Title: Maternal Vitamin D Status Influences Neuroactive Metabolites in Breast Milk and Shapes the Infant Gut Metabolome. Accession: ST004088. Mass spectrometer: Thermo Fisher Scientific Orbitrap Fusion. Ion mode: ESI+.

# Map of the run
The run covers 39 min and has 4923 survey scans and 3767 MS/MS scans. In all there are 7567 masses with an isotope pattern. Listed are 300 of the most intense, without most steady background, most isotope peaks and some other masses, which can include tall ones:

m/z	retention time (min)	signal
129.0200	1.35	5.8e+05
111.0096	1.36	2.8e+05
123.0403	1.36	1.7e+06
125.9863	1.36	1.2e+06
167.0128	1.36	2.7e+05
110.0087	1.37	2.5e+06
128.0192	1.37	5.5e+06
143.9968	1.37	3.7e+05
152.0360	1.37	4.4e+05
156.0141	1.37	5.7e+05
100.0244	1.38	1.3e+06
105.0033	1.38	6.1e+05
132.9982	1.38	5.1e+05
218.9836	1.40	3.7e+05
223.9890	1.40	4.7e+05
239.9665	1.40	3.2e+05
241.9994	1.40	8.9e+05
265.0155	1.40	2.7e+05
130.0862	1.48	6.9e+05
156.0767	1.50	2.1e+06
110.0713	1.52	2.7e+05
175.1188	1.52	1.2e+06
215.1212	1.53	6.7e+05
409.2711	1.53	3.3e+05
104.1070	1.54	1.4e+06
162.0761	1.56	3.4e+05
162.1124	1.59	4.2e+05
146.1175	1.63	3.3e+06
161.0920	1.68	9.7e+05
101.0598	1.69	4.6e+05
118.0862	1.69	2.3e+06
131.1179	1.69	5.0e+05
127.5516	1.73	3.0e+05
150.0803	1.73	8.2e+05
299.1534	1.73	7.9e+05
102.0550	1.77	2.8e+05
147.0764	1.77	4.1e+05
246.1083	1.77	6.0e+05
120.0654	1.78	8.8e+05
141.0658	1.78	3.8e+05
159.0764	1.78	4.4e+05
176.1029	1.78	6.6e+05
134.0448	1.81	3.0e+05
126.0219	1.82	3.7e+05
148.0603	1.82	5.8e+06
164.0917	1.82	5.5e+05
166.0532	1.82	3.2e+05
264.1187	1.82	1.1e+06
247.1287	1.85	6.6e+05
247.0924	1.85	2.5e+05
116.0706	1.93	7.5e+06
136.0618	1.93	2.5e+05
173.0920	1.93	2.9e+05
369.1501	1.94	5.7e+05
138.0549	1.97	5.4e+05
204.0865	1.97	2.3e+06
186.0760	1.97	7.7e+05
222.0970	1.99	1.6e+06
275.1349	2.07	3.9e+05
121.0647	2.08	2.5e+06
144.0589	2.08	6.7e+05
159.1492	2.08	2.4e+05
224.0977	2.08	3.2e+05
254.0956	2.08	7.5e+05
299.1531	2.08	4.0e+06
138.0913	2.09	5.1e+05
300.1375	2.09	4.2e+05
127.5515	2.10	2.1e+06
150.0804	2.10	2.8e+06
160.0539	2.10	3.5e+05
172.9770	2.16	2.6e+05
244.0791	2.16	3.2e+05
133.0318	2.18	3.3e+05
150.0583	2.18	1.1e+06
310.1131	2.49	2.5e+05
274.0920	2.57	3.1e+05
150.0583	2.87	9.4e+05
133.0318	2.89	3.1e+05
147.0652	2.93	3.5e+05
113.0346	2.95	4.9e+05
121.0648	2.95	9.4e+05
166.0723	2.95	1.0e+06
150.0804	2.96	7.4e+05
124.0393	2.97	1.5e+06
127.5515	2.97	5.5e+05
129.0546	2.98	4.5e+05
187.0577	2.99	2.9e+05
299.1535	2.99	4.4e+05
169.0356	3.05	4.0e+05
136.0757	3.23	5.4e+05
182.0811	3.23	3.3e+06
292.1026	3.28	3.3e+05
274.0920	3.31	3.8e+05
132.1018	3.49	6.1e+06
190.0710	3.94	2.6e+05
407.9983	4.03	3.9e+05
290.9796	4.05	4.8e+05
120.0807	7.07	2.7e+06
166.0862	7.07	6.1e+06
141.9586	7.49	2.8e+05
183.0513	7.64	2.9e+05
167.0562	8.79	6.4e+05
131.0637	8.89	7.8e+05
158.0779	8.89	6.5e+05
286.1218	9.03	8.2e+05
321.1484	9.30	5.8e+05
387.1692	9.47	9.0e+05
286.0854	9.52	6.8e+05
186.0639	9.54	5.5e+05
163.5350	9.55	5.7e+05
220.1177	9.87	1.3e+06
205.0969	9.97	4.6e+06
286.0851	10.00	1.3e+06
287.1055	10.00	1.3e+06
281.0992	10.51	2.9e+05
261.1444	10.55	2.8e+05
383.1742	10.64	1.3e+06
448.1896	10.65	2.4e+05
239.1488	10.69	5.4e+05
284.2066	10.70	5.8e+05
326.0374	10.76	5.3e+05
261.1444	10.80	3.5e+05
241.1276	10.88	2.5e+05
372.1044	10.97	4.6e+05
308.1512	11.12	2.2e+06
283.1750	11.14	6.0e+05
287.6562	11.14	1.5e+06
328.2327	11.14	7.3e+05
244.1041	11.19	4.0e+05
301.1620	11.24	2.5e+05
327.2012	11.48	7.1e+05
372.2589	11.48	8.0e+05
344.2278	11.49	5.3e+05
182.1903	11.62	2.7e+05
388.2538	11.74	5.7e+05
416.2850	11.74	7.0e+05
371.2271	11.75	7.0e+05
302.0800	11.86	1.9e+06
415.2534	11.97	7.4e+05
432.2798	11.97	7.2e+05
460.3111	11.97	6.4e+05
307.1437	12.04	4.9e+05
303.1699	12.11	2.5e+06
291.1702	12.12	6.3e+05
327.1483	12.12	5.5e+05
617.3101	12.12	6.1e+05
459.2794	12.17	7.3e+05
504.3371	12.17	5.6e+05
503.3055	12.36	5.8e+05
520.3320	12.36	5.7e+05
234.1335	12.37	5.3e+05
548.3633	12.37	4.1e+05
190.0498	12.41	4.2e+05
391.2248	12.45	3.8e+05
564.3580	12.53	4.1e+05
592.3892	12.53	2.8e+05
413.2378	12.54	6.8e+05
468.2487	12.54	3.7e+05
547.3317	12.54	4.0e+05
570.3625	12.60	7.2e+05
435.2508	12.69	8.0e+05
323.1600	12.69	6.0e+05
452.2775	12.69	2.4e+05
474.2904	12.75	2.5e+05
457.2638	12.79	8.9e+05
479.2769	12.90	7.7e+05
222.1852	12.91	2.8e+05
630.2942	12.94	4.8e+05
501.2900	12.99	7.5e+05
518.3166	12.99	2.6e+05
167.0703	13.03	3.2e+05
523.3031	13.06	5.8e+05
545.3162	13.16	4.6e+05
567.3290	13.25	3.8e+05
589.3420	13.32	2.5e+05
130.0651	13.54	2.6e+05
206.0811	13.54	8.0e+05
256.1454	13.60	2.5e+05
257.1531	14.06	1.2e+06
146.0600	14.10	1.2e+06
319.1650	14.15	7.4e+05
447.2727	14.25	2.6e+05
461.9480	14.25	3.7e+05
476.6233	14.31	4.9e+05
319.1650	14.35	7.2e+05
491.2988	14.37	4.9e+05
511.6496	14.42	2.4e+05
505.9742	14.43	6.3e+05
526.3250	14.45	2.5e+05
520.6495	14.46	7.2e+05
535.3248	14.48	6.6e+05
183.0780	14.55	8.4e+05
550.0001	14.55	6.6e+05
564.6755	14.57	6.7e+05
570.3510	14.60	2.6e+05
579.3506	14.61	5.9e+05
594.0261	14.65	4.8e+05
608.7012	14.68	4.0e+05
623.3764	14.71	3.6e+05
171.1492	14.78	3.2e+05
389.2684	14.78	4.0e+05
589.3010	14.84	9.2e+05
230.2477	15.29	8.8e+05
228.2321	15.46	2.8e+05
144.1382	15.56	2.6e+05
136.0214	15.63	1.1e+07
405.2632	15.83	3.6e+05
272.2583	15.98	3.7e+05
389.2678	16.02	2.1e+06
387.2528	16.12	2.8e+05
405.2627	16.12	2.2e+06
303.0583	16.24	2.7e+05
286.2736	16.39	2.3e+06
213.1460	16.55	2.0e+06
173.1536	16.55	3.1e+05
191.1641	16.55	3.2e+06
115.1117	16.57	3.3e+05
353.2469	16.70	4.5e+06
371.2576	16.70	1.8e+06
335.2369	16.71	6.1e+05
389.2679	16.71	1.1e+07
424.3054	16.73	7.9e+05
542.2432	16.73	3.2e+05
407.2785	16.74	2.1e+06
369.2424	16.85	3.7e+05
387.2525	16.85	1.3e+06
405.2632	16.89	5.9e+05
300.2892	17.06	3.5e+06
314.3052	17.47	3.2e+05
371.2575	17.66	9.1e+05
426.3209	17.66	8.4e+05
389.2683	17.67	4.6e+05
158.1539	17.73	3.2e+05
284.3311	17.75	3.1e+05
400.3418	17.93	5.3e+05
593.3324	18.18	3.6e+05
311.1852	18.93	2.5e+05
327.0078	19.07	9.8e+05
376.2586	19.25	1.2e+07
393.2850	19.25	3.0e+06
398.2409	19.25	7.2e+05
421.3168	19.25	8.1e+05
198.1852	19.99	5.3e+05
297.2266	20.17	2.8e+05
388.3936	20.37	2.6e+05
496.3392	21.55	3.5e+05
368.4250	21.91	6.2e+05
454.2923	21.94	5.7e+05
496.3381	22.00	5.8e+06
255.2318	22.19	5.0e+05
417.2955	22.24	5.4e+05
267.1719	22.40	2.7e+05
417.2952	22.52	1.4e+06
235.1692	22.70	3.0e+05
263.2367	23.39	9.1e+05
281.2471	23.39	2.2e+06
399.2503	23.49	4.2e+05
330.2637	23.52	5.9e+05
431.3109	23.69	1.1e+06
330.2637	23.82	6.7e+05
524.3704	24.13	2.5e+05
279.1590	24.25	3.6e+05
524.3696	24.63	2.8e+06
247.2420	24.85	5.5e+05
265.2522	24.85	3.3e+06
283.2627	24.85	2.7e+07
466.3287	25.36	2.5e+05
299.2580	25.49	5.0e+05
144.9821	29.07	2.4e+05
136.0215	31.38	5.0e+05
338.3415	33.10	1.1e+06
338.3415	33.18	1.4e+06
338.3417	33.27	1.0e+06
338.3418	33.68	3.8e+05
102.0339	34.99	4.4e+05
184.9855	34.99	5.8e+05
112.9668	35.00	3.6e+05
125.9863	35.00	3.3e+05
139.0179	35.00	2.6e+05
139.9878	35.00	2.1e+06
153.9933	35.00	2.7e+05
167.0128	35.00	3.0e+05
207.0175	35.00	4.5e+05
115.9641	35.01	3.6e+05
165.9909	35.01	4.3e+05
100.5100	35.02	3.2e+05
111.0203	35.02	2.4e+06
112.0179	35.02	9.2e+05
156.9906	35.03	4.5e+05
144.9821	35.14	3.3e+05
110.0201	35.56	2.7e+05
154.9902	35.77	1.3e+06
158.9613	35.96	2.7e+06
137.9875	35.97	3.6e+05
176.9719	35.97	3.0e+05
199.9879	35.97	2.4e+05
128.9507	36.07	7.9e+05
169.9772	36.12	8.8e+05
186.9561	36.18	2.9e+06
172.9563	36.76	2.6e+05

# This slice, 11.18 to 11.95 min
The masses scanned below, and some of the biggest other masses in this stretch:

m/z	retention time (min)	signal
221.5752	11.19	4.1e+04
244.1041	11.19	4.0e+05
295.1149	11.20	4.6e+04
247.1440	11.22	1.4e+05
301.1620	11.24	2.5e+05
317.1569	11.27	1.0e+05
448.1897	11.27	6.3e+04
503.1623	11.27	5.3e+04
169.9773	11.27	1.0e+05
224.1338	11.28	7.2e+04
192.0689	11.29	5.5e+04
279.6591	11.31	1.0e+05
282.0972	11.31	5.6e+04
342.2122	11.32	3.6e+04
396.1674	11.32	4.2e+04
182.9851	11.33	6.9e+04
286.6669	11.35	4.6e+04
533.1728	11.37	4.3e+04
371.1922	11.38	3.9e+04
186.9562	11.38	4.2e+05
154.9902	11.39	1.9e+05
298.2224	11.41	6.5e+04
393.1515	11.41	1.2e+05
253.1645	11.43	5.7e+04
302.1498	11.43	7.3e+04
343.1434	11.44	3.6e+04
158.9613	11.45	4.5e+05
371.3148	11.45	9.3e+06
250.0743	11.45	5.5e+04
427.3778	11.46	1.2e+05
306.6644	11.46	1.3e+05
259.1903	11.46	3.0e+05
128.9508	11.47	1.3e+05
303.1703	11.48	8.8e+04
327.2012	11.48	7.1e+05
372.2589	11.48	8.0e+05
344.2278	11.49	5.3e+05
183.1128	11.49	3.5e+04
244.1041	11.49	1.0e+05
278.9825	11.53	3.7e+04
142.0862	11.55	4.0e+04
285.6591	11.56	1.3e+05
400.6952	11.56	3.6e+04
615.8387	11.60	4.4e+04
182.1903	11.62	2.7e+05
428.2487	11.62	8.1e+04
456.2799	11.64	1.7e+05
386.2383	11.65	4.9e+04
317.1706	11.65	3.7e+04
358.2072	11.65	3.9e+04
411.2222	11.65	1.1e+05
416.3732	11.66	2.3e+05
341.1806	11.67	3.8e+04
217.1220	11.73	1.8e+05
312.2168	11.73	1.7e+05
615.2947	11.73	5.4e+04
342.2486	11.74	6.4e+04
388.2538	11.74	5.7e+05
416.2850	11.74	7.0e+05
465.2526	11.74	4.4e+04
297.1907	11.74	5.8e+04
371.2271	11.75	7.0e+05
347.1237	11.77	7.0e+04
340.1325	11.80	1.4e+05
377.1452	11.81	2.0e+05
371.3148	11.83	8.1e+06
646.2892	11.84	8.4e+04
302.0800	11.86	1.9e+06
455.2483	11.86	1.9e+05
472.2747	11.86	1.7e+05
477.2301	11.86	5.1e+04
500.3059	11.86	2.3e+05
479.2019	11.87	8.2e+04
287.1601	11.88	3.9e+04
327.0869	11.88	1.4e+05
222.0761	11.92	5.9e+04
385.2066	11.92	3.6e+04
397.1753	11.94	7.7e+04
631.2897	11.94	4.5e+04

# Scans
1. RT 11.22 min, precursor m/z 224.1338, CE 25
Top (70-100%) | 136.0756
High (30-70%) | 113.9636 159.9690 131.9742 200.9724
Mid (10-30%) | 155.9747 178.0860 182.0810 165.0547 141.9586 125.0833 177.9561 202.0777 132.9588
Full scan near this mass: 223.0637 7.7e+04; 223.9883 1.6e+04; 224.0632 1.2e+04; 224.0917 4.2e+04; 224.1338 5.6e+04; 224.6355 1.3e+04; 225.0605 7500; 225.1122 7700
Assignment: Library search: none. Formula: undetermined. The spectrum may be mixed.

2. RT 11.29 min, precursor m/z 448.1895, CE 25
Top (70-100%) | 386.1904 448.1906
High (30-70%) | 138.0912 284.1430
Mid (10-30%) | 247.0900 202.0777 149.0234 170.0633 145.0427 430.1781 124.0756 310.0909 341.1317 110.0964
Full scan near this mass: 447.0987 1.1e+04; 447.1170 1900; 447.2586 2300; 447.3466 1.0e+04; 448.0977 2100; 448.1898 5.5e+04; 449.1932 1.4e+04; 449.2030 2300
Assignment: Ion formula probably C22H30N3O5S+.
Peak assignments: 110.0964 = C7H12N+; 124.0756 = C7H10NO+; 138.0912 = C8H12NO+; 145.0427 = C5H9N2OS+; 149.0234 = C8H5O3+; 170.0633 = C8H12NOS+; 247.0900 = C13H15N2OS+; 341.1317 = C19H21N2O2S+; 386.1904 = C21H28N3O2S+ loss of CH2O3; 430.1781 = C22H28N3O4S+ loss of H2O; 448.1906 = C22H30N3O5S+ (precursor)

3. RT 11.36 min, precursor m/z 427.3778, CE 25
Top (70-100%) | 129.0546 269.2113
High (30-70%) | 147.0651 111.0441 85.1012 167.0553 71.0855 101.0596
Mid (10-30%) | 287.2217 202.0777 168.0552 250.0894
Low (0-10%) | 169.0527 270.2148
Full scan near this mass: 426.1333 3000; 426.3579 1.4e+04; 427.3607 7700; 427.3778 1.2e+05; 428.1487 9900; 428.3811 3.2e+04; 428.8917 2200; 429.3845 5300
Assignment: Ion C26H51O4+, likely [M+H]+ of C26H50O4; structure open. Class: Fatty Acyls.
Peak assignments: 71.0855 = C5H11+; 85.1012 = C6H13+; 101.0596 = C5H9O2+; 111.0441 = C6H7O2+; 129.0546 = C6H9O3+; 147.0651 = C6H11O4+; 269.2113 = C16H29O3+; 287.2217 = C16H31O4+
Structure candidates for C26H50O4 [M+H]+, most likely first: 0.21 bis(8-methylnonyl) hexanedioate, CC(C)CCCCCCCOC(=O)CCCCC(=O)OCCCCCCCC(C)C; 0.05 didecyl hexanedioate, CCCCCCCCCCOC(=O)CCCCC(=O)OCCCCCCCCCC; 0.04 CC(C)CCCC(C)CCOC(=O)CCCCC(=O)OCCC(C)CCCC(C)C (in silico); 0.04 bis(5-methyl-2-propan-2-ylhexyl) hexanedioate, CC(C)CCC(COC(=O)CCCCC(=O)OCC(CCC(C)C)C(C)C)C(C)C; 0.04 bis(2-ethyloctyl) hexanedioate, CCCCCCC(CC)COC(=O)CCCCC(=O)OCC(CC)CCCCCC; 0.62 not listed

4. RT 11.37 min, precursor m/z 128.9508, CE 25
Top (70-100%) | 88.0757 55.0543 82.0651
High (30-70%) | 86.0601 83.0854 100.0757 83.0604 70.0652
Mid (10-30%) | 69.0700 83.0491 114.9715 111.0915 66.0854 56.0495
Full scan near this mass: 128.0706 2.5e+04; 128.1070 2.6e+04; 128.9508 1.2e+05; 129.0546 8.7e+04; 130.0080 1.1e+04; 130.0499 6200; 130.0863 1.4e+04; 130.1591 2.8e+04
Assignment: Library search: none. Formula: undetermined.

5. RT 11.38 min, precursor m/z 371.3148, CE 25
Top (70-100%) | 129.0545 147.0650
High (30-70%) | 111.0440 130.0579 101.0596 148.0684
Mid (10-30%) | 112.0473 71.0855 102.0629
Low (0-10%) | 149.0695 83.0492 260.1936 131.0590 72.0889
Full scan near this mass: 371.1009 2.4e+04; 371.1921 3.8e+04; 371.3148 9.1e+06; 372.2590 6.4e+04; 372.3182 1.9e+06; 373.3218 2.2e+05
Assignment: [M+H]+ of C22H42O4. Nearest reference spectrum Di(2-ethylhexyl) adipate, CCCCC(CC)COC(=O)CCCCC(=O)OCC(CC)CCCC; the fit is partial, so an isomer is as likely. Belongs to Lipids and lipid-like molecules / Fatty Acyls.
Peak assignments: 71.0855 = C5H11+; 83.0492 = C5H7O+; 101.0596 = C5H9O2+; 111.0440 = C6H7O2+; 129.0545 = C6H9O3+; 147.0650 = C6H11O4+

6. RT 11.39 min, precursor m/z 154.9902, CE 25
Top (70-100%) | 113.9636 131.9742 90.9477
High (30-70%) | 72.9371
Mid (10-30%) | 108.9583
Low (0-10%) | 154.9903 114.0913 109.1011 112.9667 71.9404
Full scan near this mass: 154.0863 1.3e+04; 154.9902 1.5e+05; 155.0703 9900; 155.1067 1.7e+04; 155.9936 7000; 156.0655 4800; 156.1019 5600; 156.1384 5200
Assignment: Reads as inorganic or metal-containing ion.

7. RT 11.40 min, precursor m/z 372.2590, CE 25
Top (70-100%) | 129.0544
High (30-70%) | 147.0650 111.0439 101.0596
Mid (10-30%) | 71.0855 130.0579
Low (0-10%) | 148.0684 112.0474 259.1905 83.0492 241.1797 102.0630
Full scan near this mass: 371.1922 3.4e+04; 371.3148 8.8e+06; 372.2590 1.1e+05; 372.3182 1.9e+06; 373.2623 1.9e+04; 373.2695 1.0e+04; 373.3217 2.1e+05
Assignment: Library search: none. Formula: undetermined. By mass alone: 147.0650 C6H11O4+, 129.0544 C6H9O3+, 111.0439 C6H7O2+, 101.0596 C5H9O2+, 71.0855 C5H11+. The spectrum may be mixed.

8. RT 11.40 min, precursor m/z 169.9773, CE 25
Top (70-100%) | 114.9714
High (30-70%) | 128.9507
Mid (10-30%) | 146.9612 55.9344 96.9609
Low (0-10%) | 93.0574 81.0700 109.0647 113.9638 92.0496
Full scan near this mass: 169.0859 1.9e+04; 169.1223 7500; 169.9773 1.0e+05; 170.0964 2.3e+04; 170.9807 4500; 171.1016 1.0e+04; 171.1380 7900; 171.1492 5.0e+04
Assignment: Reads as inorganic or metal-containing ion.

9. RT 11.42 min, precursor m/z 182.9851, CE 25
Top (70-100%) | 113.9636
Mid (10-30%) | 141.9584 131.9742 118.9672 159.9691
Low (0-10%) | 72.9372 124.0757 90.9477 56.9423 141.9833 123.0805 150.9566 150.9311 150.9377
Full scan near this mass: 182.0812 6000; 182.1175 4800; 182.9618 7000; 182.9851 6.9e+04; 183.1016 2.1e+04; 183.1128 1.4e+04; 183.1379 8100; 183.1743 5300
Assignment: Reads as inorganic or metal-containing ion.

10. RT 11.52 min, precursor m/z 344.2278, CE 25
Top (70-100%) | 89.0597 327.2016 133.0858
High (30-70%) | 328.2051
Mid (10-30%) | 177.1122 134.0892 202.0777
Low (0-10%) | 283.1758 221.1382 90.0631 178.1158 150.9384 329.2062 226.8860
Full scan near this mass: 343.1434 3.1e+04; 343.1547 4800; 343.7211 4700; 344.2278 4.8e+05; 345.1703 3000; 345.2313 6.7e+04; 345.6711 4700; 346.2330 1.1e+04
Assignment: C14H30O8, seen as [M+NH4]+; assigned to heptaethylene glycol, OCCOCCOCCOCCOCCOCCOCCO. Class: Organooxygen compounds.
Peak assignments: 89.0597 = C4H9O2+ from *CCOCCO; 133.0858 = C6H13O3+ from *CCOCCOCCO; 177.1122 = C8H17O4+ from *CCOCCOCCOCCO; 283.1758 = C12H27O7+ from *OCCOCCOCCOCCOCCOCCO; 327.2016 = C14H31O8+ loss of NH3
Structure candidates for C14H30O8 [M+NH4]+, most likely first: 0.93 heptaethylene glycol, OCCOCCOCCOCCOCCOCCOCCO; 0.07 not listed

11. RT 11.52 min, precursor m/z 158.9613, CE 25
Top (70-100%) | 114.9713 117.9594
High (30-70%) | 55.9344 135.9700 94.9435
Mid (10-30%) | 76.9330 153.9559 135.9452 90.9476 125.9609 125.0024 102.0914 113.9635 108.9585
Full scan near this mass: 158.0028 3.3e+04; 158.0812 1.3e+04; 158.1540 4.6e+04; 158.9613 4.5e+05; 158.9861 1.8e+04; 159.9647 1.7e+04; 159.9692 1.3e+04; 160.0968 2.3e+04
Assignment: Reads as salt cluster ion.

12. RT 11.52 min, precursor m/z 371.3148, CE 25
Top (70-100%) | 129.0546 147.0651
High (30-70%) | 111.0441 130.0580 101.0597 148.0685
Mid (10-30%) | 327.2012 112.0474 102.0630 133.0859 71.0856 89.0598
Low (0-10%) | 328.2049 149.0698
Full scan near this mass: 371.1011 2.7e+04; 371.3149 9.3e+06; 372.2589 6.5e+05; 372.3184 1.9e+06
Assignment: [M+H]+ of C22H42O4; best candidate, uncertain: Di(2-ethylhexyl) adipate, CCCCC(CC)COC(=O)CCCCC(=O)OCC(CC)CCCC. Class: Fatty Acyls.
Peak assignments: 71.0856 = C5H11+; 101.0597 = C5H9O2+; 111.0441 = C6H7O2+; 129.0546 = C6H9O3+; 147.0651 = C6H11O4+
Structure candidates for C22H42O4 [M+H]+, most likely first: 0.68 Di(2-ethylhexyl) adipate, CCCCC(CC)COC(=O)CCCCC(=O)OCC(CC)CCCC; 0.32 not listed

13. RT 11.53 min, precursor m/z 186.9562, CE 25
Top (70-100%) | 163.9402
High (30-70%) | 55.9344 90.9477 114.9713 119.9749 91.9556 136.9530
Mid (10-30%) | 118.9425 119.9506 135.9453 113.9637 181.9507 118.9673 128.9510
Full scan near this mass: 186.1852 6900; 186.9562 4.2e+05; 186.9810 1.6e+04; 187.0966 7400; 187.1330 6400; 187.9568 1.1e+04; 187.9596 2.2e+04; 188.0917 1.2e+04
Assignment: Reads as inorganic or metal-containing ion.

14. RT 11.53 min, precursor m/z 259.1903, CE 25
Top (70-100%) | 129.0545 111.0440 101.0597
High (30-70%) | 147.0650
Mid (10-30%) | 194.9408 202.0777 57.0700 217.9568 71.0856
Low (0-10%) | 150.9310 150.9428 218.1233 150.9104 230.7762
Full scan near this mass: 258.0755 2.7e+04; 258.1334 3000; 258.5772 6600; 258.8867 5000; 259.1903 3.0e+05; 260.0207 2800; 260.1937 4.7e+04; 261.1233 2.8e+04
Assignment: Likely Mono(2-ethylhexyl) adipate, CCCCC(CC)COC(=O)CCCCC(=O)O or a close isomer (C14H26O4, [M+H]+). Class: Fatty Acyls.
Peak assignments: 57.0700 = C4H9+; 71.0856 = C5H11+; 101.0597 = C5H9O2+; 111.0440 = C6H7O2+; 129.0545 = C6H9O3+; 147.0650 = C6H11O4+
Structure candidates for C14H26O4 [M+H]+, most likely first: 0.20 Mono(2-ethylhexyl) adipate, CCCCC(CC)COC(=O)CCCCC(=O)O; 0.04 Diisobutyl adipate, CC(C)COC(=O)CCCCC(=O)OCC(C)C; 0.76 not listed

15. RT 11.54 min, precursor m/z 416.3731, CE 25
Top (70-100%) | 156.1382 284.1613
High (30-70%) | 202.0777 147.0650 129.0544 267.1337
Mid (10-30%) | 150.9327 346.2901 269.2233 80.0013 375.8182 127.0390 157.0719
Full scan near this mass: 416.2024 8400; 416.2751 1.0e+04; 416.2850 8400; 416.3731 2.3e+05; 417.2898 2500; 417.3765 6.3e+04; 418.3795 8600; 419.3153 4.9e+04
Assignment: Ion formula probably C24H50NO4+.

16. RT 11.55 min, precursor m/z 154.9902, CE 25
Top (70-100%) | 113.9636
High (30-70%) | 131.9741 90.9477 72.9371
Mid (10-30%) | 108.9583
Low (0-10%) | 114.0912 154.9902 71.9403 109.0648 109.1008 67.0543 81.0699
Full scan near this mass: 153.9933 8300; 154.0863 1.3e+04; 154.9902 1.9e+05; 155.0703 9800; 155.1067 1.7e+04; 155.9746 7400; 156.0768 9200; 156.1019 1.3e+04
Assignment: Reads as inorganic or metal-containing ion.

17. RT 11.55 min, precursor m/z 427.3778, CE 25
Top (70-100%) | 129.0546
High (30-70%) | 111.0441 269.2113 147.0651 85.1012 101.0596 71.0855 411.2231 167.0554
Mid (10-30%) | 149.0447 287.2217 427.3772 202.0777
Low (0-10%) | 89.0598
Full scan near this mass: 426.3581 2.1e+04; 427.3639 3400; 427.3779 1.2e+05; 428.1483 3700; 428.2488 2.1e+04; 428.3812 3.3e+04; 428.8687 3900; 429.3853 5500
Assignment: Ion C26H51O4+, likely [M+H]+ of C26H50O4; structure open. Class: Fatty Acyls.
Peak assignments: 71.0855 = C5H11+; 85.1012 = C6H13+; 101.0596 = C5H9O2+; 111.0441 = C6H7O2+; 129.0546 = C6H9O3+; 147.0651 = C6H11O4+; 269.2113 = C16H29O3+; 287.2217 = C16H31O4+; 427.3772 = C26H51O4+ (precursor)
Structure candidates for C26H50O4 [M+H]+, most likely first: 0.21 bis(8-methylnonyl) hexanedioate, CC(C)CCCCCCCOC(=O)CCCCC(=O)OCCCCCCCC(C)C; 0.05 didecyl hexanedioate, CCCCCCCCCCOC(=O)CCCCC(=O)OCCCCCCCCCC; 0.04 CC(C)CCCC(C)CCOC(=O)CCCCC(=O)OCCC(C)CCCC(C)C (in silico); 0.04 bis(5-methyl-2-propan-2-ylhexyl) hexanedioate, CC(C)CCC(COC(=O)CCCCC(=O)OCC(CCC(C)C)C(C)C)C(C)C; 0.04 bis(2-ethyloctyl) hexanedioate, CCCCCCC(CC)COC(=O)CCCCC(=O)OCC(CC)CCCCCC; 0.62 not listed

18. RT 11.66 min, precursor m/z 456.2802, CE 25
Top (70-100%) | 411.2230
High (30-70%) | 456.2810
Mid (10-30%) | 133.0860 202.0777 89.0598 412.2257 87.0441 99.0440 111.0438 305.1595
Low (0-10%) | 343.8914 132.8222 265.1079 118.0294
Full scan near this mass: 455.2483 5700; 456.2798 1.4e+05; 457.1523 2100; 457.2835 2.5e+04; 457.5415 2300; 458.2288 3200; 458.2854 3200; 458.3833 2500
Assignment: Ion formula probably C20H42NO10+. Another ion of the same compound would help confirm this.
Peak assignments: 87.0441 = C4H7O2+; 89.0598 = C4H9O2+; 99.0440 = C5H7O2+; 111.0438 = C6H7O2+; 118.0294 = C7H4NO+; 133.0860 = C6H13O3+; 411.2230 = C18H35O10+ loss of C2H7N; 456.2810 = C20H42NO10+ (precursor)

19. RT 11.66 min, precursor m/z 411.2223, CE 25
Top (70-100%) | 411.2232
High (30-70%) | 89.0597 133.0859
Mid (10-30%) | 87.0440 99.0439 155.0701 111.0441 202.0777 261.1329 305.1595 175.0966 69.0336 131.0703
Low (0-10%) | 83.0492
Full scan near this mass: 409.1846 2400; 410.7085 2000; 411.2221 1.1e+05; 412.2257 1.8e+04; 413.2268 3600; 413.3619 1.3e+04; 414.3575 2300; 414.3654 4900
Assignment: Comes out with scan 18, which has this ion among its fragments, so it may be a piece broken off in the ion source. Going by this scan only: Ion C18H35O10+, likely [M+H]+ of C18H34O10; structure open.
Peak assignments: 69.0336 = C4H5O+; 83.0492 = C5H7O+; 87.0440 = C4H7O2+; 89.0597 = C4H9O2+; 99.0439 = C5H7O2+; 111.0441 = C6H7O2+; 131.0703 = C6H11O3+; 133.0859 = C6H13O3+; 155.0701 = C8H11O3+; 175.0966 = C8H15O4+; 261.1329 = C12H21O6+; 305.1595 = C14H25O7+; 411.2232 = C18H35O10+ (precursor)
Structure candidates for C18H34O10 [M+H]+, most likely first: 0.10 OCCOCCOCCOC1COC2C(OCCOCCOCCO)COC12 (in silico); 0.90 not listed

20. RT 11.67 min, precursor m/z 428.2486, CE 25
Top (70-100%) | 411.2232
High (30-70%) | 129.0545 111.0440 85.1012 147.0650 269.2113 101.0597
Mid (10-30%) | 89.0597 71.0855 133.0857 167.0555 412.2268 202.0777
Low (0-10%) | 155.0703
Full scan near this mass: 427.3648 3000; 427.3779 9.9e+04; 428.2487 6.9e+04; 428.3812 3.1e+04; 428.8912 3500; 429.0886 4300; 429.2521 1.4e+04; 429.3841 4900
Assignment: Comes out with scan 19, and the two masses fit one molecule, C18H34O10, as [M+H]+ there and [M+NH4]+ here. That would make the ion C18H38NO10+.
Peak assignments: 71.0855 = C5H11+; 85.1012 = C6H13+; 89.0597 = C4H9O2+; 101.0597 = C5H9O2+; 111.0440 = C6H7O2+; 129.0545 = C6H9O3+; 133.0857 = C6H13O3+; 147.0650 = C6H11O4+; 155.0703 = C8H11O3+; 167.0555 = C5H11O6+; 269.2113 = C16H29O3+; 411.2232 = C18H35O10+ loss of NH3

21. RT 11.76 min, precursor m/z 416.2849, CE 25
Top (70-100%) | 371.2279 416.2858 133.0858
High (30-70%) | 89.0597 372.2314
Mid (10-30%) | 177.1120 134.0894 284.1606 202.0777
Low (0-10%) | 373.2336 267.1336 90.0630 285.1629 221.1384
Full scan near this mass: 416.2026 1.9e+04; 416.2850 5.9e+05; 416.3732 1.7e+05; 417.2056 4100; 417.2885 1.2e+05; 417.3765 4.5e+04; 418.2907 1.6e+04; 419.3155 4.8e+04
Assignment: Ion C18H42NO9+, likely [M+NH4]+ of C18H38O9; structure open. Class: Organooxygen compounds.
Peak assignments: 89.0597 = C4H9O2+; 133.0858 = C6H13O3+; 177.1120 = C8H17O4+; 221.1384 = C10H21O5+; 284.1606 = C15H24O5+•; 371.2279 = C16H35O9+ loss of C2H7N; 416.2858 = C18H42NO9+ (precursor)
Structure candidates for C18H38O9 [M+NH4]+, most likely first: 0.41 3,6,9,12,15,18,21,24-octaoxahexacosan-1-ol, CCOCCOCCOCCOCCOCCOCCOCCOCCO; 0.59 not listed

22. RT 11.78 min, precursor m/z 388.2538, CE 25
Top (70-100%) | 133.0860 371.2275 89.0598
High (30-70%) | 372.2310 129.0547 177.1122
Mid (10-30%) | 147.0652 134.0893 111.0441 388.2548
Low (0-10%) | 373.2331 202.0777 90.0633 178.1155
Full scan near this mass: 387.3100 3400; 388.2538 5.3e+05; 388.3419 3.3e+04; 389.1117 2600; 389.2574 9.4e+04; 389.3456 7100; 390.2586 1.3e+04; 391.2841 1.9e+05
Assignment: [M+NH4]+ of C16H34O9, probably Octaethylene glycol, OCCOCCOCCOCCOCCOCCOCCOCCO. Class: Organooxygen compounds.
Peak assignments: 89.0598 = C4H9O2+ from *CCOCCO; 111.0441 = C6H7O2+; 129.0547 = C6H9O3+; 133.0860 = C6H13O3+ from *CCOCCOCCO; 147.0652 = C6H11O4+; 177.1122 = C8H17O4+ from *CCOCCOCCOCCO; 371.2275 = C16H35O9+ loss of NH3; 388.2548 = C16H38NO9+ (precursor)
Structure candidates for C16H34O9 [M+NH4]+, most likely first: 0.87 Octaethylene glycol, OCCOCCOCCOCCOCCOCCOCCOCCO; 0.13 not listed

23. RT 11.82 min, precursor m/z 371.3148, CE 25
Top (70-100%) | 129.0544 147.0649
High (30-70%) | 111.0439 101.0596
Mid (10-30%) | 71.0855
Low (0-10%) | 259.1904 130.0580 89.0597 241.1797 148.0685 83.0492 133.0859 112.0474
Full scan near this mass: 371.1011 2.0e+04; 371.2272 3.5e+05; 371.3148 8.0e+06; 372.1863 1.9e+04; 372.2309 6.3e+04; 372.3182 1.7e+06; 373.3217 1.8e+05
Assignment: C22H42O4, seen as [M+H]+. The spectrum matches Di(2-ethylhexyl) adipate, CCCCC(CC)COC(=O)CCCCC(=O)OCC(CC)CCCC (MSI level 2). Class: Lipids and lipid-like molecules > Fatty Acyls.
Peak assignments: 71.0855 = C5H11+; 83.0492 = C5H7O+; 101.0596 = C5H9O2+; 111.0439 = C6H7O2+; 129.0544 = C6H9O3+; 147.0649 = C6H11O4+; 241.1797 = C14H25O3+ from *C(=O)CCCCC(=O)OCC(CC)CCCC; 259.1904 = C14H27O4+ from *OC(=O)CCCCC(=O)OCC(CC)CCCC

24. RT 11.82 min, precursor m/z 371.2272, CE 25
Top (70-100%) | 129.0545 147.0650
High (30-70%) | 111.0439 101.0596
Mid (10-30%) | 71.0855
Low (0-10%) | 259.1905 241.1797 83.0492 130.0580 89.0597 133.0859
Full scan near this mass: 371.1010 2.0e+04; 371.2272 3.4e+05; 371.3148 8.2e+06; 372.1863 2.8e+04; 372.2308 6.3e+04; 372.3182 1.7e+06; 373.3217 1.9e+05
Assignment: Elutes with scan 22, and the two masses fit one molecule, C16H34O9, as [M+NH4]+ there and [M+H]+ here. [M+H]+ of C16H34O9, probably Octaethylene glycol, OCCOCCOCCOCCOCCOCCOCCOCCO. Another ion of the same compound would help confirm this. The spectrum may be mixed.
Peak assignments: 71.0855 = C5H11+; 101.0596 = C5H9O2+; 111.0439 = C6H7O2+; 129.0545 = C6H9O3+; 147.0650 = C6H11O4+; 259.1905 = C14H27O4+

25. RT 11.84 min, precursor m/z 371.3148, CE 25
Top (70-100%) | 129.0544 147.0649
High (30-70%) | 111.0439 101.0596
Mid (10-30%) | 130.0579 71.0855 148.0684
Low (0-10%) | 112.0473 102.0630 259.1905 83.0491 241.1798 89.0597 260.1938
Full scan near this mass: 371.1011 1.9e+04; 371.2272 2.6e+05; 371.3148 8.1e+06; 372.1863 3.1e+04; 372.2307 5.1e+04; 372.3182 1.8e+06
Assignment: [M+H]+ of C22H42O4. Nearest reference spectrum Di(2-ethylhexyl) adipate, C(CCC(=O)OCC(CC)CCCC)CC(=O)OCC(CC)CCCC; the fit is partial, so an isomer is as likely. Belongs to Fatty Acyls.
Peak assignments: 71.0855 = C5H11+; 83.0491 = C5H7O+; 101.0596 = C5H9O2+; 111.0439 = C6H7O2+; 129.0544 = C6H9O3+; 147.0649 = C6H11O4+; 241.1798 = C14H25O3+; 259.1905 = C14H27O4+

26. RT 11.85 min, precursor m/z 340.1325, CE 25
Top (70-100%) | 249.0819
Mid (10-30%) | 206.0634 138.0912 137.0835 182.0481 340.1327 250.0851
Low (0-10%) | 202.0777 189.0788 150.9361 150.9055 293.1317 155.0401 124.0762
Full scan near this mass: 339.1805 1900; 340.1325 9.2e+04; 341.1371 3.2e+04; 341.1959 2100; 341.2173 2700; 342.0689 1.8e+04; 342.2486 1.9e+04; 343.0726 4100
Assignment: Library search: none. Formula candidates: C15H22N3O4S+ 0.75. Top candidate: [M+H]+ of C15H21N3O4S. Assuming C15H22N3O4S+: assigned ions: 206.0634 C11H12NOS+, 182.0481 C5H12NO4S+, 138.0912 C8H12NO+, 124.0762 C7H10NO+.

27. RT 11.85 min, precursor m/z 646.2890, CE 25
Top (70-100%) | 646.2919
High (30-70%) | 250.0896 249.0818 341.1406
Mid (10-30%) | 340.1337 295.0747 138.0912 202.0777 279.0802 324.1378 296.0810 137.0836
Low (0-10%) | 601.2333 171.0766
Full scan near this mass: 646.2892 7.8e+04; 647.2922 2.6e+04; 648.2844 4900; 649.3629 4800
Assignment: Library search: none. Formula: undetermined. By mass alone: 171.0766 C7H11N2O3+, 138.0912 C8H12NO+.

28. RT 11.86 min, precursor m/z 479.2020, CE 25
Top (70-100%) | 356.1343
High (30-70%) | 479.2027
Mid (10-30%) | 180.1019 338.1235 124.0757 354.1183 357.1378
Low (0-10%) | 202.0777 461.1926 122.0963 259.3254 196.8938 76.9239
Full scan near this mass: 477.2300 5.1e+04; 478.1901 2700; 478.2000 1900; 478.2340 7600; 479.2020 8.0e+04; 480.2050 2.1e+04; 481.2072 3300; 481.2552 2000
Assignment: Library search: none. Formula candidates: C23H31N2O9+ 0.88. Top candidate: [M+H]+ of C23H30N2O9. Assuming C23H31N2O9+: peaks explained: 461.1926 C23H29N2O8+, 356.1343 C16H22NO8+, 354.1183 C16H20NO8+, 338.1235 C16H20NO7+, 180.1019 C10H14NO2+, 124.0757 C7H10NO+, 122.0963 C8H12N+.

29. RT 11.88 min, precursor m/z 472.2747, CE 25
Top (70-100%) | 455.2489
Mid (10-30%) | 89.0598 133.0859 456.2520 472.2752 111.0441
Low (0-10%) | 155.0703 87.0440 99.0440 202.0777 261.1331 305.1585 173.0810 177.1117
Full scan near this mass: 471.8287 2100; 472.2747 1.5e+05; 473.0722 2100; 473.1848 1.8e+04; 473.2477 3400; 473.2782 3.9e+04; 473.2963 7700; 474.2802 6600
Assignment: Ion C20H42NO11+, likely [M+NH4]+ of C20H38O11; structure open.
Peak assignments: 87.0440 = C4H7O2+; 89.0598 = C4H9O2+; 99.0440 = C5H7O2+; 111.0441 = C6H7O2+; 133.0859 = C6H13O3+; 155.0703 = C8H11O3+; 173.0810 = C8H13O4+; 455.2489 = C20H39O11+ loss of NH3; 472.2752 = C20H42NO11+ (precursor)

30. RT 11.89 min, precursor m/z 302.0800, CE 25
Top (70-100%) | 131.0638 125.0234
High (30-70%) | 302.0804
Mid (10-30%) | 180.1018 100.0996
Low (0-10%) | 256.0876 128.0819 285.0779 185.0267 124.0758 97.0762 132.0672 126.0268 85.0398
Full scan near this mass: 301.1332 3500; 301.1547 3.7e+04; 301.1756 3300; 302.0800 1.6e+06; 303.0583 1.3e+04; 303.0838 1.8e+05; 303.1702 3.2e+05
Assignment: [M+H]+ of C11H15N3O5S, probably CNC(=C[N+](=O)[O-])NCCSCc1ccc(C(=O)O)o1. Class: Furans.
Peak assignments: 97.0762 = C5H9N2+; 124.0758 = C7H10NO+; 125.0234 = C6H5O3+ from *Cc1ccc(C(=O)O)o1; 128.0819 = C5H10N3O+; 131.0638 = C5H11N2S+; 180.1018 = C10H14NO2+; 185.0267 = C8H9O3S+ from *CCSCc1ccc(C(=O)O)o1; 302.0804 = C11H16N3O5S+ (precursor)
Structure candidates for C11H15N3O5S [M+H]+, most likely first: 0.75 CNC(=C[N+](=O)[O-])NCCSCc1ccc(C(=O)O)o1; 0.25 not listed

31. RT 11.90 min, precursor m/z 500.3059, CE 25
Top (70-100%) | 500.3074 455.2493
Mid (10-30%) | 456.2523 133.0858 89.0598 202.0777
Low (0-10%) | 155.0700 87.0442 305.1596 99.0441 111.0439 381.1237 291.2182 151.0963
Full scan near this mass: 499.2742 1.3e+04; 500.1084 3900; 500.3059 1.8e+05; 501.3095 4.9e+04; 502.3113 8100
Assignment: Ion formula probably C22H46NO11+.
Peak assignments: 87.0442 = C4H7O2+; 89.0598 = C4H9O2+; 99.0441 = C5H7O2+; 111.0439 = C6H7O2+; 133.0858 = C6H13O3+; 151.0963 = C6H15O4+; 155.0700 = C8H11O3+; 455.2493 = C20H39O11+ loss of C2H7N; 500.3074 = C22H46NO11+ (precursor)
Structure candidates for C22H42O11 [M+NH4]+, most likely first: 0.12 CCOCCOCCOCCOC1COC2C(OCCOCCOCCOCCO)COC12 (in silico); 0.88 not listed

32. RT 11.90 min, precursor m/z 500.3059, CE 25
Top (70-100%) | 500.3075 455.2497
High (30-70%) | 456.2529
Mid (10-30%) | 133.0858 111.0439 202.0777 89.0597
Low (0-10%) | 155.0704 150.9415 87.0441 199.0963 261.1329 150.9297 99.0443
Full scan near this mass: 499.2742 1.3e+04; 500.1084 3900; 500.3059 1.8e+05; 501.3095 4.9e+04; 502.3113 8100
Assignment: Ion formula probably C22H46NO11+.
Peak assignments: 87.0441 = C4H7O2+; 89.0597 = C4H9O2+; 99.0443 = C5H7O2+; 111.0439 = C6H7O2+; 133.0858 = C6H13O3+; 155.0704 = C8H11O3+; 199.0963 = C10H15O4+; 261.1329 = C12H21O6+; 455.2497 = C20H39O11+ loss of C2H7N; 500.3075 = C22H46NO11+ (precursor)
Structure candidates for C22H42O11 [M+NH4]+, most likely first: 0.12 CCOCCOCCOCCOC1COC2C(OCCOCCOCCOCCO)COC12 (in silico); 0.88 not listed

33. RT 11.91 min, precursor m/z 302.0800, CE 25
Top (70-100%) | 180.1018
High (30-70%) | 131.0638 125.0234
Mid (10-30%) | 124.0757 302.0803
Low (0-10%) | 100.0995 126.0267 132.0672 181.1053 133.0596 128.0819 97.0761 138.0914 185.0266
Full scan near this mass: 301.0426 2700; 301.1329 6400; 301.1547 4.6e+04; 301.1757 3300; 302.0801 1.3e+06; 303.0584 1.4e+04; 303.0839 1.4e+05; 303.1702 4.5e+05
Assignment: [M+H]+ of C11H15N3O5S, probably CNC(=C[N+](=O)[O-])NCCSCc1ccc(C(=O)O)o1. Class: Furans. A better scan would help confirm this.
Peak assignments: 124.0757 = C7H10NO+; 125.0234 = C6H5O3+ from *Cc1ccc(C(=O)O)o1; 131.0638 = C5H11N2S+; 180.1018 = C10H14NO2+; 302.0803 = C11H16N3O5S+ (precursor)
Structure candidates for C11H15N3O5S [M+H]+, most likely first: 0.72 CNC(=C[N+](=O)[O-])NCCSCc1ccc(C(=O)O)o1; 0.28 not listed

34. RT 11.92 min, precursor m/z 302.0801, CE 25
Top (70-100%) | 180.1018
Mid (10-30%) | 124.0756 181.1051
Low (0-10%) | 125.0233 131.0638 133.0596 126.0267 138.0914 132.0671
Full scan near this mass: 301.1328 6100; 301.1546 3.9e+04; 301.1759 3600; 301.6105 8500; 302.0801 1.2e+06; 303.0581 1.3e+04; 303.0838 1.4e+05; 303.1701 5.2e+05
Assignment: [M+H]+ of C11H15N3O5S, probably CNC(=C[N+](=O)[O-])NCCSCc1ccc(C(=O)O)o1. Class: Furans. A better scan would help confirm this.
Peak assignments: 124.0756 = C7H10NO+; 125.0233 = C6H5O3+ from *Cc1ccc(C(=O)O)o1; 131.0638 = C5H11N2S+; 180.1018 = C10H14NO2+
Structure candidates for C11H15N3O5S [M+H]+, most likely first: 0.72 CNC(=C[N+](=O)[O-])NCCSCc1ccc(C(=O)O)o1; 0.28 not listed

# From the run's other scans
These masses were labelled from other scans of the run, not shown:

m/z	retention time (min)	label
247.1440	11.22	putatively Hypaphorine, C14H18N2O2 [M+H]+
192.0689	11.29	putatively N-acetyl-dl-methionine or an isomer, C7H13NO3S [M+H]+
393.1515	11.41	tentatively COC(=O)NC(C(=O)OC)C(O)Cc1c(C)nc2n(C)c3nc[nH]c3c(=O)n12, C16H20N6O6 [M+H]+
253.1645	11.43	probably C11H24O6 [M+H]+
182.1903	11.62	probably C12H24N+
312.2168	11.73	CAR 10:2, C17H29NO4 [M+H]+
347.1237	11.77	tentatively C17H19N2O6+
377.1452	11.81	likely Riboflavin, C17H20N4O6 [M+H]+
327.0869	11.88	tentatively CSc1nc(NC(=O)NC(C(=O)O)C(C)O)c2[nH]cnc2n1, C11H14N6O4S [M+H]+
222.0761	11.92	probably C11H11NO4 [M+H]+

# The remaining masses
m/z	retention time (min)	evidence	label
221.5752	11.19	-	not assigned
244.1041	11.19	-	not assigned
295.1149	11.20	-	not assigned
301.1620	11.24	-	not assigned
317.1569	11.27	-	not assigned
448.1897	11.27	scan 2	tentatively C22H30N3O5S+
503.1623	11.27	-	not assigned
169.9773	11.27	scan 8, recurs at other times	probably an inorganic or metal-containing ion (perhaps background, or a peak's tail)
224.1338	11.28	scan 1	not assigned
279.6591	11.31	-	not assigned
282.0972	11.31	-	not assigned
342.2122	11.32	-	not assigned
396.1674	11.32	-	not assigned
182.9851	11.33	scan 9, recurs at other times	probably an inorganic or metal-containing ion (perhaps background, or a peak's tail)
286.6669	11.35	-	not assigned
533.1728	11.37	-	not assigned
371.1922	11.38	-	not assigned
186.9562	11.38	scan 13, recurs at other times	probably an inorganic or metal-containing ion (perhaps background, or a peak's tail)
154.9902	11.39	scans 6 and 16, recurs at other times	probably an inorganic or metal-containing ion (perhaps background, or a peak's tail)
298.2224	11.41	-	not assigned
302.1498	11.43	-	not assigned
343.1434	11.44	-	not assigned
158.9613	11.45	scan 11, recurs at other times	probably a salt cluster ion (perhaps background, or a peak's tail)
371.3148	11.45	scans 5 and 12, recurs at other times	tentatively Di(2-ethylhexyl) adipate or an isomer, C22H42O4 [M+H]+, usually a lab contaminant (perhaps background, or a peak's tail)
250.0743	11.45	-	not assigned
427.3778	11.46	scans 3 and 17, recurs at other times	probably C26H50O4 [M+H]+ (perhaps background, or a peak's tail)
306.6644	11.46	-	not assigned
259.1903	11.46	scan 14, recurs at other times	likely Mono(2-ethylhexyl) adipate or an isomer, C14H26O4 [M+H]+, usually a lab contaminant (perhaps background, or a peak's tail)
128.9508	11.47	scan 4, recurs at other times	not assigned (perhaps background, or a peak's tail)
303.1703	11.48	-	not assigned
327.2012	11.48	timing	probably [M+H]+ of the molecule that gives 344.2278 (heptaethylene glycol), usually a lab contaminant
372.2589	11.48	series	probably a PEG-type polymer or detergent, in a series 44.026 Da apart in neutral mass
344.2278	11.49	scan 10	heptaethylene glycol, C14H30O8 [M+NH4]+, usually a lab contaminant
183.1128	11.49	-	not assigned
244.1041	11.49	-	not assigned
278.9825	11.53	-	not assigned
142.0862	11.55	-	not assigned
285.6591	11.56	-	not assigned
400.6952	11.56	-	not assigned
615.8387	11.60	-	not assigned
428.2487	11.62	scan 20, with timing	probably [M+NH4]+ of the molecule that gives 411.2222 (C18H34O10), in a PEG-type series, so probably a contaminant
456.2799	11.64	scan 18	tentatively C20H42NO10+, in a PEG-type series, so probably a contaminant
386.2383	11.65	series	probably a PEG-type polymer or detergent, in a series 44.026 Da apart in neutral mass
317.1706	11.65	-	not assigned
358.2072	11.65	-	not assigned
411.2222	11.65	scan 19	probably C18H34O10 [M+H]+, in a PEG-type series, so probably a contaminant
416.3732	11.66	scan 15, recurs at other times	tentatively C24H50NO4+ (perhaps background, or a peak's tail)
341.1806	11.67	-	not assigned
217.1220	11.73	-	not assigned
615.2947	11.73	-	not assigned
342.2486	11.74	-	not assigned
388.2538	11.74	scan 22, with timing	probably [M+NH4]+ of the molecule that gives 371.2271 (likely Octaethylene glycol), usually a lab contaminant
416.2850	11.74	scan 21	probably C18H38O9 [M+NH4]+, in a PEG-type series, so probably a contaminant
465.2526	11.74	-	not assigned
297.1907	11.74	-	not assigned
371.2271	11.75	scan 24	likely Octaethylene glycol, C16H34O9 [M+H]+ (the spectrum may be mixed), usually a lab contaminant
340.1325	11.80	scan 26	not assigned
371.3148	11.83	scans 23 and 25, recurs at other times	putatively Di(2-ethylhexyl) adipate, C22H42O4 [M+H]+, usually a lab contaminant (perhaps background, or a peak's tail)
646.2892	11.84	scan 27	not assigned
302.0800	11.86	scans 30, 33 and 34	likely CNC(=C[N+](=O)[O-])NCCSCc1ccc(C(=O)O)o1, C11H15N3O5S [M+H]+
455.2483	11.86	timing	probably [M+H]+ of the molecule that gives 472.2747 (C20H38O11), in a PEG-type series, so probably a contaminant
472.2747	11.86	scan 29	probably C20H38O11 [M+NH4]+, in a PEG-type series, so probably a contaminant
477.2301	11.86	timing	probably [M+Na]+ of the molecule that gives 472.2747 (C20H38O11), in a PEG-type series, so probably a contaminant
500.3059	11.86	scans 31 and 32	tentatively C22H46NO11+, in a PEG-type series, so probably a contaminant
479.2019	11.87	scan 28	not assigned
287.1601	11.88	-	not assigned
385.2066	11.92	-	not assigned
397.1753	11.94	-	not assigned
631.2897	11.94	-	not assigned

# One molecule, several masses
- At 11.49 min, 2 masses probably come from one molecule, heptaethylene glycol (C14H30O8), usually a lab contaminant: 344.2278 [M+NH4]+ and 327.2012 [M+H]+.
- At 11.65 min, 2 masses probably come from one molecule, C18H34O10, in a PEG-type series, so probably a contaminant: 411.2222 [M+H]+ and 428.2487 [M+NH4]+.
- At 11.75 min, 2 masses probably come from one molecule, likely Octaethylene glycol (C16H34O9), usually a lab contaminant: 371.2271 [M+H]+ and 388.2538 [M+NH4]+.
- At 11.86 min, 3 masses probably come from one molecule, C20H38O11, in a PEG-type series, so probably a contaminant: 472.2747 [M+NH4]+, 455.2483 [M+H]+ and 477.2301 [M+Na]+.